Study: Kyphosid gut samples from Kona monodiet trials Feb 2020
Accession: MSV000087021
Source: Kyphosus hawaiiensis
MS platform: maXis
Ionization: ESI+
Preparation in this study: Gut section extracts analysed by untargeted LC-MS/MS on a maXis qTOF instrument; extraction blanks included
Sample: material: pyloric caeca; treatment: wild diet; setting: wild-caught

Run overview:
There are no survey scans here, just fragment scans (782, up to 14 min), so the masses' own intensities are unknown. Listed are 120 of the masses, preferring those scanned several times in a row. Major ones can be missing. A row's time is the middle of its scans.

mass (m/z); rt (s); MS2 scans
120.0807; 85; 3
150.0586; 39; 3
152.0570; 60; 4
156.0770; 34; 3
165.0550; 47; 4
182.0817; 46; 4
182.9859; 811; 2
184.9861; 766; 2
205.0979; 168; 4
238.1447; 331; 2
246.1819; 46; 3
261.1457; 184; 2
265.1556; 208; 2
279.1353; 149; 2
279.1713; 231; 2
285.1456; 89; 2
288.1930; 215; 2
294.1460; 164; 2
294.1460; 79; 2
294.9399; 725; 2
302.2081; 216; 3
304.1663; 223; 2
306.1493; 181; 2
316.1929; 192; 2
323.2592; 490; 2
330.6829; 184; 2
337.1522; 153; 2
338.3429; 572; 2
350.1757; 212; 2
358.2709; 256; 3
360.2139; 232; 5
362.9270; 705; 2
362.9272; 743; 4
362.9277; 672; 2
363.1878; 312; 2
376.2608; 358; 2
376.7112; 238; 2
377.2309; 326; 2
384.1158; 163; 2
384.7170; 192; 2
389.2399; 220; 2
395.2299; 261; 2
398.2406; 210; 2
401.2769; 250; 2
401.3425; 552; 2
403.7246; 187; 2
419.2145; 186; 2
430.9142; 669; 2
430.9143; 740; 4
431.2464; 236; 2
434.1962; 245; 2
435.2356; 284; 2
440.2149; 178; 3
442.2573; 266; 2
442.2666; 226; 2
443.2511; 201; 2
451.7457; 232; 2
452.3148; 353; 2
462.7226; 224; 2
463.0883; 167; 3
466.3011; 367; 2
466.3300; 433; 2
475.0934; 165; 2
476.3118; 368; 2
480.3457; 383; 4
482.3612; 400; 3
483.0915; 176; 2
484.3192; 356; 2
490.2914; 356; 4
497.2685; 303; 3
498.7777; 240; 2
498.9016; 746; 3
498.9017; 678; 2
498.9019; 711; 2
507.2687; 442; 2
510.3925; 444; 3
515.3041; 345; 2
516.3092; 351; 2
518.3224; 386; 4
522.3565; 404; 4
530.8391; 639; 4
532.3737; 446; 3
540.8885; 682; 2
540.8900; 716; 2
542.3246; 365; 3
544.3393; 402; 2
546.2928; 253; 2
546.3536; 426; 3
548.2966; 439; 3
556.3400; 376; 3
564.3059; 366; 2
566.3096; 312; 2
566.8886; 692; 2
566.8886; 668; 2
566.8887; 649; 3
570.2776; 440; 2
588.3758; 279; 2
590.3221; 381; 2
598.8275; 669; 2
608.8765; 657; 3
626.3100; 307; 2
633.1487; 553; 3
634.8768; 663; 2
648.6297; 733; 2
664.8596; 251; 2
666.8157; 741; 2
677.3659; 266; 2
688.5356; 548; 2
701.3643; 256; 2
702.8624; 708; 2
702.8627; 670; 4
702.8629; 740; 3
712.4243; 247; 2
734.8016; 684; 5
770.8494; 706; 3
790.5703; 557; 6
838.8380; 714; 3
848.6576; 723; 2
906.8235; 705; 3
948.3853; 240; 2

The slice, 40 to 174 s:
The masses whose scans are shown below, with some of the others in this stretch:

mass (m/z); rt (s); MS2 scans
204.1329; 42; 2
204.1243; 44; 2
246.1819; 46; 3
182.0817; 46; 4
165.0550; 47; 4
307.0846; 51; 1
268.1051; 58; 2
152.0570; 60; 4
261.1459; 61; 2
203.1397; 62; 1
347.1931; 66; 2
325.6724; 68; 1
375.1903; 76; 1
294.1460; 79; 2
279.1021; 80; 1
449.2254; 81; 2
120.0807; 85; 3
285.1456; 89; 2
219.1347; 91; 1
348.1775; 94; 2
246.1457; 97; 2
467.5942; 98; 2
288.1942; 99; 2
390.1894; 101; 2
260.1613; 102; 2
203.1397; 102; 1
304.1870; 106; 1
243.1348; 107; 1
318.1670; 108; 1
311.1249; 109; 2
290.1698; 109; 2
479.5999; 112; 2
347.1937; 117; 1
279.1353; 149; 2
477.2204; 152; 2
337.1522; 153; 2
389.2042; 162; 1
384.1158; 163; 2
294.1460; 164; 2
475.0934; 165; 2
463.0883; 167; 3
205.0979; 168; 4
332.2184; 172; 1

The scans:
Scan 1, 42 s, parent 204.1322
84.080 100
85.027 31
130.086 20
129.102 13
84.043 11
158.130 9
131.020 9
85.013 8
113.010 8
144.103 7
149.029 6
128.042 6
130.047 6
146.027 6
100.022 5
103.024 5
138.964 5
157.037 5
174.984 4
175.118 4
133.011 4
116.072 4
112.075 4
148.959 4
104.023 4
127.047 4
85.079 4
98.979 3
Small ions: 85.027 C4H5O2+, 84.080 C5H10N+.

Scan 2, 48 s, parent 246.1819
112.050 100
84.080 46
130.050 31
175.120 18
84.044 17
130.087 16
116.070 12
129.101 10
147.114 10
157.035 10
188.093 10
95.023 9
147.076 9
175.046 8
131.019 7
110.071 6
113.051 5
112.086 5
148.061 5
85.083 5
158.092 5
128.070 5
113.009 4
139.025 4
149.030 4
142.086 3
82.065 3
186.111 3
Small ions: 147.076 C5H11N2O3+, 130.087 C6H12NO2+, 130.050 C5H8NO3+, 116.070 C5H10NO2+, 112.086 C5H10N3+, 84.080 C5H10N+, 84.044 C4H6NO+.

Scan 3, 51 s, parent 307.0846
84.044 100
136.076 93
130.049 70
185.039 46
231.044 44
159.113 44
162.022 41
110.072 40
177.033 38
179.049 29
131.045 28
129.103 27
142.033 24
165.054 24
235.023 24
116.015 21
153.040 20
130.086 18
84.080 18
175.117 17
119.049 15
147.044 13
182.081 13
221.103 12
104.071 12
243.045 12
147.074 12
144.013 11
Small ions: 104.071 C4H10NO2+, 84.080 C5H10N+, 84.044 C4H6NO+.

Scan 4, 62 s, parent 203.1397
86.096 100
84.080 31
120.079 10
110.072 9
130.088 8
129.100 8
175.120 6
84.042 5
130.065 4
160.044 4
C9H19N2O3+; most likely C9H18N2O3 as [M+H]+. No structure assigned. Confidence 0.82.
Annotated peaks:
- 86.096 C5H12N+ loss of C4H7NO3
- 84.080 C5H10N+ loss of C4H9NO3

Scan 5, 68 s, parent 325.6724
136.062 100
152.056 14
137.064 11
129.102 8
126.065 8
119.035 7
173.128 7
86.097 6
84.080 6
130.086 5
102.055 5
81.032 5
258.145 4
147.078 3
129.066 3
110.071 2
Small ions: 86.097 C5H12N+, 84.080 C5H10N+.

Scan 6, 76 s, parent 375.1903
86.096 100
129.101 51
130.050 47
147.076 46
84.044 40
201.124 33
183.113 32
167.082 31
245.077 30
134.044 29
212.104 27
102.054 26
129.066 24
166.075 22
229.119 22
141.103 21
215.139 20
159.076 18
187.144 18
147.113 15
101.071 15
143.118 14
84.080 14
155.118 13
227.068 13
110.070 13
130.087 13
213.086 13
C15H27N4O7+; most likely C15H26N4O7 as [M+H]+. No structure assigned. Confidence 0.86.
Annotated peaks:
- 245.077 C9H13N2O6+ loss of C6H14N2O
- 229.119 C10H17N2O4+ loss of C5H10N2O3
- 227.068 C12H9N3O2+•
- 215.139 C10H19N2O3+ loss of C5H8N2O4
- 213.086 C9H13N2O4+ loss of C6H14N2O3
- 201.124 C9H17N2O3+ loss of C6H10N2O4
- 187.144 C9H19N2O2+ loss of C6H8N2O5
- 183.113 C9H15N2O2+ loss of C6H12N2O5
- 167.082 C8H11N2O2+
- 159.076 C6H11N2O3+
- 155.118 C8H15N2O+
- 147.113 C6H15N2O2+
- 147.076 C5H11N2O3+
- 143.118 C7H15N2O+
- 141.103 C7H13N2O+
- 134.044 C4H8NO4+
- 130.087 C6H12NO2+
- 130.050 C5H8NO3+
- 129.066 C5H9N2O2+
- 110.070 C5H8N3+
- 102.054 C4H8NO2+
- 101.071 C4H9N2O+
- 86.096 C5H12N+
- 84.080 C5H10N+
- 84.044 C4H6NO+

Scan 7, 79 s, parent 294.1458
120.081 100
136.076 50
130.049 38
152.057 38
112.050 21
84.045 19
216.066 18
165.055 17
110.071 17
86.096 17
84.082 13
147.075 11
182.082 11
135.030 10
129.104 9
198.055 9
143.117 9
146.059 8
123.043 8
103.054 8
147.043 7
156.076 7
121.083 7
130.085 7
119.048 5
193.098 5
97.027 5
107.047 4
Likely Phe-Gln, NC(=O)CCC(NC(=O)C(N)Cc1ccccc1)C(=O)O or a close isomer (C14H19N3O4, [M+H]+). Confidence 0.80.
Annotated peaks:
- 216.066 C12H10NO3+
- 198.055 C12H8NO2+
- 182.082 C9H12NO3+ loss of C5H8N2O
- 165.055 C9H9O3+ loss of C5H11N3O
- 156.076 C6H10N3O2+ loss of C8H10O2
- 152.057 C7H8N2O2+•
- 147.075 C5H11N2O3+ loss of C9H9NO
- 147.043 C9H7O2+ loss of C5H13N3O2
- 146.059 C9H8NO+ loss of C5H12N2O3
- 143.117 C7H15N2O+ loss of C7H5NO3
- 136.076 C8H10NO+ loss of C6H10N2O3
- 130.085 C6H12NO2+ loss of C8H8N2O2
- 130.049 C5H8NO3+ loss of C9H12N2O
- 123.043 C7H7O2+ loss of C7H13N3O2
- 119.048 C8H7O+ loss of C6H13N3O3
- 112.050 C4H6N3O+ loss of C10H14O3
- 110.071 C5H8N3+ loss of C9H12O4
- 103.054 C8H7+ loss of C6H13N3O4
- 86.096 C5H12N+
- 84.082 C5H10N+
- 84.045 C4H6NO+

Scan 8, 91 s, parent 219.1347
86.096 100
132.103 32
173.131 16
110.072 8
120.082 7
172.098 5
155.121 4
Best ion formula, uncertain: C9H19N2O4+. This spectrum alone may not be enough to confirm it. Confidence 0.70.
Annotated peaks:
- 86.096 C5H12N+ loss of C4H7NO4
Candidates for C9H18N2O4 [M+H]+, with the chance of each:
- 45% Serylleucine, CC(C)CC(NC(=O)C(N)CO)C(=O)O
- 3% Ser-Ile, CCC(C)C(NC(=O)C(N)CO)C(=O)O
- 52% something else

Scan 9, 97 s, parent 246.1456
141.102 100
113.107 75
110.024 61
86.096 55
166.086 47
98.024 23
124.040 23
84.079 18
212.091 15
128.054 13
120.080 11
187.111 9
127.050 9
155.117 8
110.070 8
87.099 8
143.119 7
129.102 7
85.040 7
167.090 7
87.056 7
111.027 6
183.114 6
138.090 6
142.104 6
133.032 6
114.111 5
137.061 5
[M+H]+ of C10H19N3O4; a weak lead is Asn-Leu, CC(C)CC(NC(=O)C(N)CC(N)=O)C(=O)O or something close to it. Confidence 0.63.
Annotated peaks:
- 183.114 C9H15N2O2+ loss of CH5NO2
- 166.086 C9H12NO2+
- 155.117 C8H15N2O+ loss of C2H5NO3
- 143.119 C7H15N2O+ loss of C3H5NO3
- 141.102 C7H13N2O+ loss of C3H7NO3
- 127.050 C5H7N2O2+ loss of C5H13NO2
- 124.040 C6H6NO2+
- 113.107 C6H13N2+ loss of C4H7NO4
- 110.070 C5H8N3+ loss of C5H12O4
- 110.024 C5H4NO2+
- 98.024 C4H4NO2+ loss of C6H16N2O2
- 87.056 C3H7N2O+ loss of C7H13NO3
- 86.096 C5H12N+ loss of C5H8N2O4
- 85.040 C3H5N2O+ loss of C7H15NO3

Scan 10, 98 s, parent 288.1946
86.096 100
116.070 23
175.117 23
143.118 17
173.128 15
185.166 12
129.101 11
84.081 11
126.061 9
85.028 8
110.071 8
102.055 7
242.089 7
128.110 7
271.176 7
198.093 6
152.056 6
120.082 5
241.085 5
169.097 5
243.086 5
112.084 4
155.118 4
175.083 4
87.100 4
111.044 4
Small ions: 116.070 C5H10NO2+, 102.055 C4H8NO2+, 86.096 C5H12N+, 85.028 C4H5O2+, 84.081 C5H10N+. Tentative formulas, best first: C18H26NO2+ 0.12.

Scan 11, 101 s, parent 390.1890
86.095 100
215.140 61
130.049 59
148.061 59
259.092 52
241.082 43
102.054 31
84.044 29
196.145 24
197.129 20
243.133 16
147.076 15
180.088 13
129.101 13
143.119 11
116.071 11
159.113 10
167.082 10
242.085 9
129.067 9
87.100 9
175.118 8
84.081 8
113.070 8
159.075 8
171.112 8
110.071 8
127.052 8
[M+H]+ of C16H27N3O8; a weak lead is Leu-Glu-Glu, CC(C)CC(N)C(=O)NC(CCC(=O)O)C(=O)NC(CCC(=O)O)C(=O)O or something close to it. Confidence 0.52. Likely class: Polypeptides.
Annotated peaks:
- 259.092 C10H15N2O6+ loss of C6H13NO2
- 243.133 C11H19N2O4+ loss of C5H9NO4
- 241.082 C10H13N2O5+ loss of C6H15NO3
- 215.140 C13H17N3+•
- 197.129 C10H17N2O2+ loss of C6H11NO6
- 196.145 C10H18N3O+ loss of C6H10O7
- 171.112 C8H15N2O2+
- 167.082 C8H11N2O2+
- 159.113 C7H15N2O2+
- 148.061 C5H10NO4+
- 147.076 C5H11N2O3+
- 143.119 C7H15N2O+
- 130.049 C5H8NO3+
- 116.071 C5H10NO2+
- 110.071 C5H8N3+
- 102.054 C4H8NO2+
- 86.095 C5H12N+
- 84.081 C5H10N+
- 84.044 C4H6NO+
Candidates for C16H27N3O8 [M+H]+, with the chance of each:
- 40% Leu-Glu-Glu, CC(C)CC(N)C(=O)NC(CCC(=O)O)C(=O)NC(CCC(=O)O)C(=O)O
- 6% Ile-Glu-Glu, CCC(C)C(N)C(=O)NC(CCC(=O)O)C(=O)NC(CCC(=O)O)C(=O)O
- 54% something else

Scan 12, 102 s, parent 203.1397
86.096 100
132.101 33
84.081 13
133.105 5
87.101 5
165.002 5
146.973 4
[M+H]+ of C9H18N2O3; a weak lead is Ala-Leu, CC(C)CC(NC(=O)C(C)N)C(=O)O or something close to it. Confidence 0.53.
Annotated peaks:
- 132.101 C6H14NO2+ loss of C3H5NO
- 86.096 C5H12N+ loss of C4H7NO3
- 84.081 C5H10N+ loss of C4H9NO3

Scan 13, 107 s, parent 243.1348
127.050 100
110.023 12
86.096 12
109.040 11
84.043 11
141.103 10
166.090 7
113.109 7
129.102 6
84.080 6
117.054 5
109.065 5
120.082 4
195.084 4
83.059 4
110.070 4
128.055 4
Best ion formula, uncertain: C11H19N2O4+. Confidence 0.66.
Annotated peaks:
- 127.050 C5H7N2O2+ loss of C6H12O2
- 117.054 C5H9O3+ loss of C6H10N2O
- 110.023 C5H4NO2+ loss of C6H15NO2
- 109.065 C7H9O+ loss of C4H10N2O3
- 109.040 C5H5N2O+ loss of C6H14O3
- 86.096 C5H12N+ loss of C6H7NO4
- 84.080 C5H10N+ loss of C6H9NO4
- 84.043 C4H6NO+ loss of C7H13NO3

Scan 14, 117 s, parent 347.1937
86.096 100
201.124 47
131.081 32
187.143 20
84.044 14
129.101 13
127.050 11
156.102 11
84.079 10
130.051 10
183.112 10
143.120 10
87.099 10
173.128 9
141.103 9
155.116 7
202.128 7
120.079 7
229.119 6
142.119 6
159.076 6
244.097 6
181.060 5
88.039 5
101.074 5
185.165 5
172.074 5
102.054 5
C14H27N4O6+; most likely C14H26N4O6 as [M+H]+. No structure assigned. Confidence 0.88. Likely class: Polypeptides.
Annotated peaks:
- 229.119 C10H17N2O4+ loss of C4H10N2O2
- 201.124 C9H17N2O3+ loss of C5H10N2O3
- 185.165 C10H21N2O+ loss of C4H6N2O5
- 183.112 C9H15N2O2+ loss of C5H12N2O4
- 181.060 C8H9N2O3+
- 173.128 C8H17N2O2+ loss of C6H10N2O4
- 159.076 C6H11N2O3+ loss of C8H16N2O3
- 156.102 C8H14NO2+ loss of C6H13N3O4
- 131.081 C5H11N2O2+
- 127.050 C5H7N2O2+
- 102.054 C4H8NO2+
- 88.039 C3H6NO2+
- 86.096 C5H12N+
- 84.044 C4H6NO+

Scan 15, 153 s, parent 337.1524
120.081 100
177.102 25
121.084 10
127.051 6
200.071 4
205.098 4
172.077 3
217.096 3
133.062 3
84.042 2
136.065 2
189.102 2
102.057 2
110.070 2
C15H21N4O5+; most likely C15H20N4O5 as [M+H]+. No structure assigned. A better scan would help confirm this. Confidence 0.92.
Annotated peaks:
- 177.102 C10H13N2O+ loss of C5H8N2O4

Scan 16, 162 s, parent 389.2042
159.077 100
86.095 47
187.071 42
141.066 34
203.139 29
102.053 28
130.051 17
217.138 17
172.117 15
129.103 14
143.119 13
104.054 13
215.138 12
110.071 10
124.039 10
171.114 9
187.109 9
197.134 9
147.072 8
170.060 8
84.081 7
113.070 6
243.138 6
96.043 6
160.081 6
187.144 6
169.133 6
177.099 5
Best ion formula, uncertain: C16H29N4O7+. Confidence 0.80.
Annotated peaks:
- 215.138 C10H19N2O3+ loss of C6H10N2O4
- 203.139 C9H19N2O3+ loss of C7H10N2O4
- 187.144 C9H19N2O2+
- 187.071 C7H11N2O4+
- 170.060 C11H8NO+
- 169.133 C9H17N2O+
- 159.077 C6H11N2O3+
- 141.066 C6H9N2O2+
- 124.039 C6H6NO2+
- 113.070 C5H9N2O+
- 110.071 C5H8N3+
- 84.081 C5H10N+

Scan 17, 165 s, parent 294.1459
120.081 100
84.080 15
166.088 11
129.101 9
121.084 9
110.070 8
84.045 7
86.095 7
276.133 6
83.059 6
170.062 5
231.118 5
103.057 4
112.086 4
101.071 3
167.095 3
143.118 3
Likely Gln-Phe, NC(=O)CCC(N)C(=O)NC(Cc1ccccc1)C(=O)O or a close isomer (C14H19N3O4, [M+H]+). Confidence 0.72.
Annotated peaks:
- 276.133 C14H18N3O3+ loss of H2O
- 110.070 C5H8N3+ loss of C9H12O4
- 86.095 C5H12N+
- 84.080 C5H10N+
- 84.045 C4H6NO+

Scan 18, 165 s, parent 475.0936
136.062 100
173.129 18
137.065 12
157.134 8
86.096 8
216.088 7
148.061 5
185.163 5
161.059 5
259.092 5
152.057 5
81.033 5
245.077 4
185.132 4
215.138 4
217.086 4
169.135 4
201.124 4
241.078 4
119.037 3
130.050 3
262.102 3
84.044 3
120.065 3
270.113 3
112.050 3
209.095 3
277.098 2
Small ions: 157.134 C8H17N2O+, 86.096 C5H12N+.

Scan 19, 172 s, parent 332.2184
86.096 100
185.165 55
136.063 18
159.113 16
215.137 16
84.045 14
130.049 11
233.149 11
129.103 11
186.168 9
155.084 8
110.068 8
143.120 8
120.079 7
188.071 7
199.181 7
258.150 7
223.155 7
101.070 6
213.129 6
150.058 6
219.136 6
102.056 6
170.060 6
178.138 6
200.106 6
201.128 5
C15H30N3O5+; most likely C15H29N3O5 as [M+H]+. No structure assigned. Confidence 0.73.
Annotated peaks:
- 233.149 C10H21N2O4+ loss of C5H9NO
- 223.155 C10H23O5+ loss of C5H7N3
- 201.128 C14H17O+
- 200.106 C13H14NO+
- 199.181 C11H23N2O+ loss of C4H7NO4
- 185.165 C10H21N2O+ loss of C5H9NO4
- 170.060 C11H8NO+
- 159.113 C7H15N2O2+ loss of C8H15NO3
- 136.063 C7H8N2O+•
- 130.049 C5H8NO3+
- 86.096 C5H12N+
- 84.045 C4H6NO+
Candidates for C15H29N3O5 [M+H]+, with the chance of each:
- 10% Leu-Val-Thr, CC(C)CC(N)C(=O)NC(C(=O)NC(C(=O)O)C(C)O)C(C)C
- 8% Leu-Ile-Ser, CCC(C)C(NC(=O)C(N)CC(C)C)C(=O)NC(CO)C(=O)O
- 5% Ile-Leu-Ser, CCC(C)C(N)C(=O)NC(CC(C)C)C(=O)NC(CO)C(=O)O
- 5% Val-Ile-Thr, CCC(C)C(NC(=O)C(N)C(C)C)C(=O)NC(C(=O)O)C(C)O
- 72% something else

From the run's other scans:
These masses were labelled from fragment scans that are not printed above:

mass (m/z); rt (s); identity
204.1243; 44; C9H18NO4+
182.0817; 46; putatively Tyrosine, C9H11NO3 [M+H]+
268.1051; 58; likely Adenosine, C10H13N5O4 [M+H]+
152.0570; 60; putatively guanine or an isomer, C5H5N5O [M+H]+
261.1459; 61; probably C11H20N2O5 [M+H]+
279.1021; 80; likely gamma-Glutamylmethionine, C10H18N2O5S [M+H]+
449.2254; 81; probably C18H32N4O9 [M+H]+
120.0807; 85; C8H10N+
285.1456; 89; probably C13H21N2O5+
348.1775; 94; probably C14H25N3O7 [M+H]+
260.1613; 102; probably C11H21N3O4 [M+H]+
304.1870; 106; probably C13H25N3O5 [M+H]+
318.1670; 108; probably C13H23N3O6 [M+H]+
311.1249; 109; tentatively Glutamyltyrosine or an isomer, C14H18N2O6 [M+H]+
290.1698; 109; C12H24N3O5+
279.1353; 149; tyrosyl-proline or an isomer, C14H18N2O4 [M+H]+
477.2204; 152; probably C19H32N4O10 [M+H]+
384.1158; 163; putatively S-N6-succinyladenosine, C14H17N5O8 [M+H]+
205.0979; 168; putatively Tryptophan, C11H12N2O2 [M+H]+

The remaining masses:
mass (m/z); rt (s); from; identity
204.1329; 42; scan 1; unknown
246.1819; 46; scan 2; unknown
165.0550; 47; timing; probably [M+H-NH3]+ of the molecule that gives 182.0817 (putatively Tyrosine)
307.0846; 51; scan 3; unknown
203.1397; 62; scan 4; probably C9H18N2O3 [M+H]+
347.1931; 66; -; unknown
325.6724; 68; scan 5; unknown
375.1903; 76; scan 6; probably C15H26N4O7 [M+H]+
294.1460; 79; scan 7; likely Phe-Gln or an isomer, C14H19N3O4 [M+H]+
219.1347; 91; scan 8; tentatively C9H19N2O4+
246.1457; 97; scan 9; tentatively Asn-Leu or an isomer, C10H19N3O4 [M+H]+
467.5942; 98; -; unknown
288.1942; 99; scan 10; unknown
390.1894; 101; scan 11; tentatively Leu-Glu-Glu or an isomer, C16H27N3O8 [M+H]+
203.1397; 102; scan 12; tentatively Ala-Leu or an isomer, C9H18N2O3 [M+H]+
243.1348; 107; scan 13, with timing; probably [M+H-NH3]+ of the molecule that gives 260.1613 (C11H21N3O4)
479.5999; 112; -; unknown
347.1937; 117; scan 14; probably C14H26N4O6 [M+H]+
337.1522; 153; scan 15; probably C15H20N4O5 [M+H]+
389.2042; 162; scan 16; tentatively C16H29N4O7+
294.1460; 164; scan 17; likely Gln-Phe or an isomer, C14H19N3O4 [M+H]+
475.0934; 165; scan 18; unknown
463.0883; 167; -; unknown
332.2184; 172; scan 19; probably C15H29N3O5 [M+H]+

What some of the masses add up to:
- At 46 s, 2 masses probably come from one molecule, putatively Tyrosine (C9H11NO3): 182.0817 [M+H]+ and 165.0550 [M+H-NH3]+.
- At 102 s, 2 masses probably come from one molecule, C11H21N3O4: 260.1613 [M+H]+ and 243.1348 [M+H-NH3]+.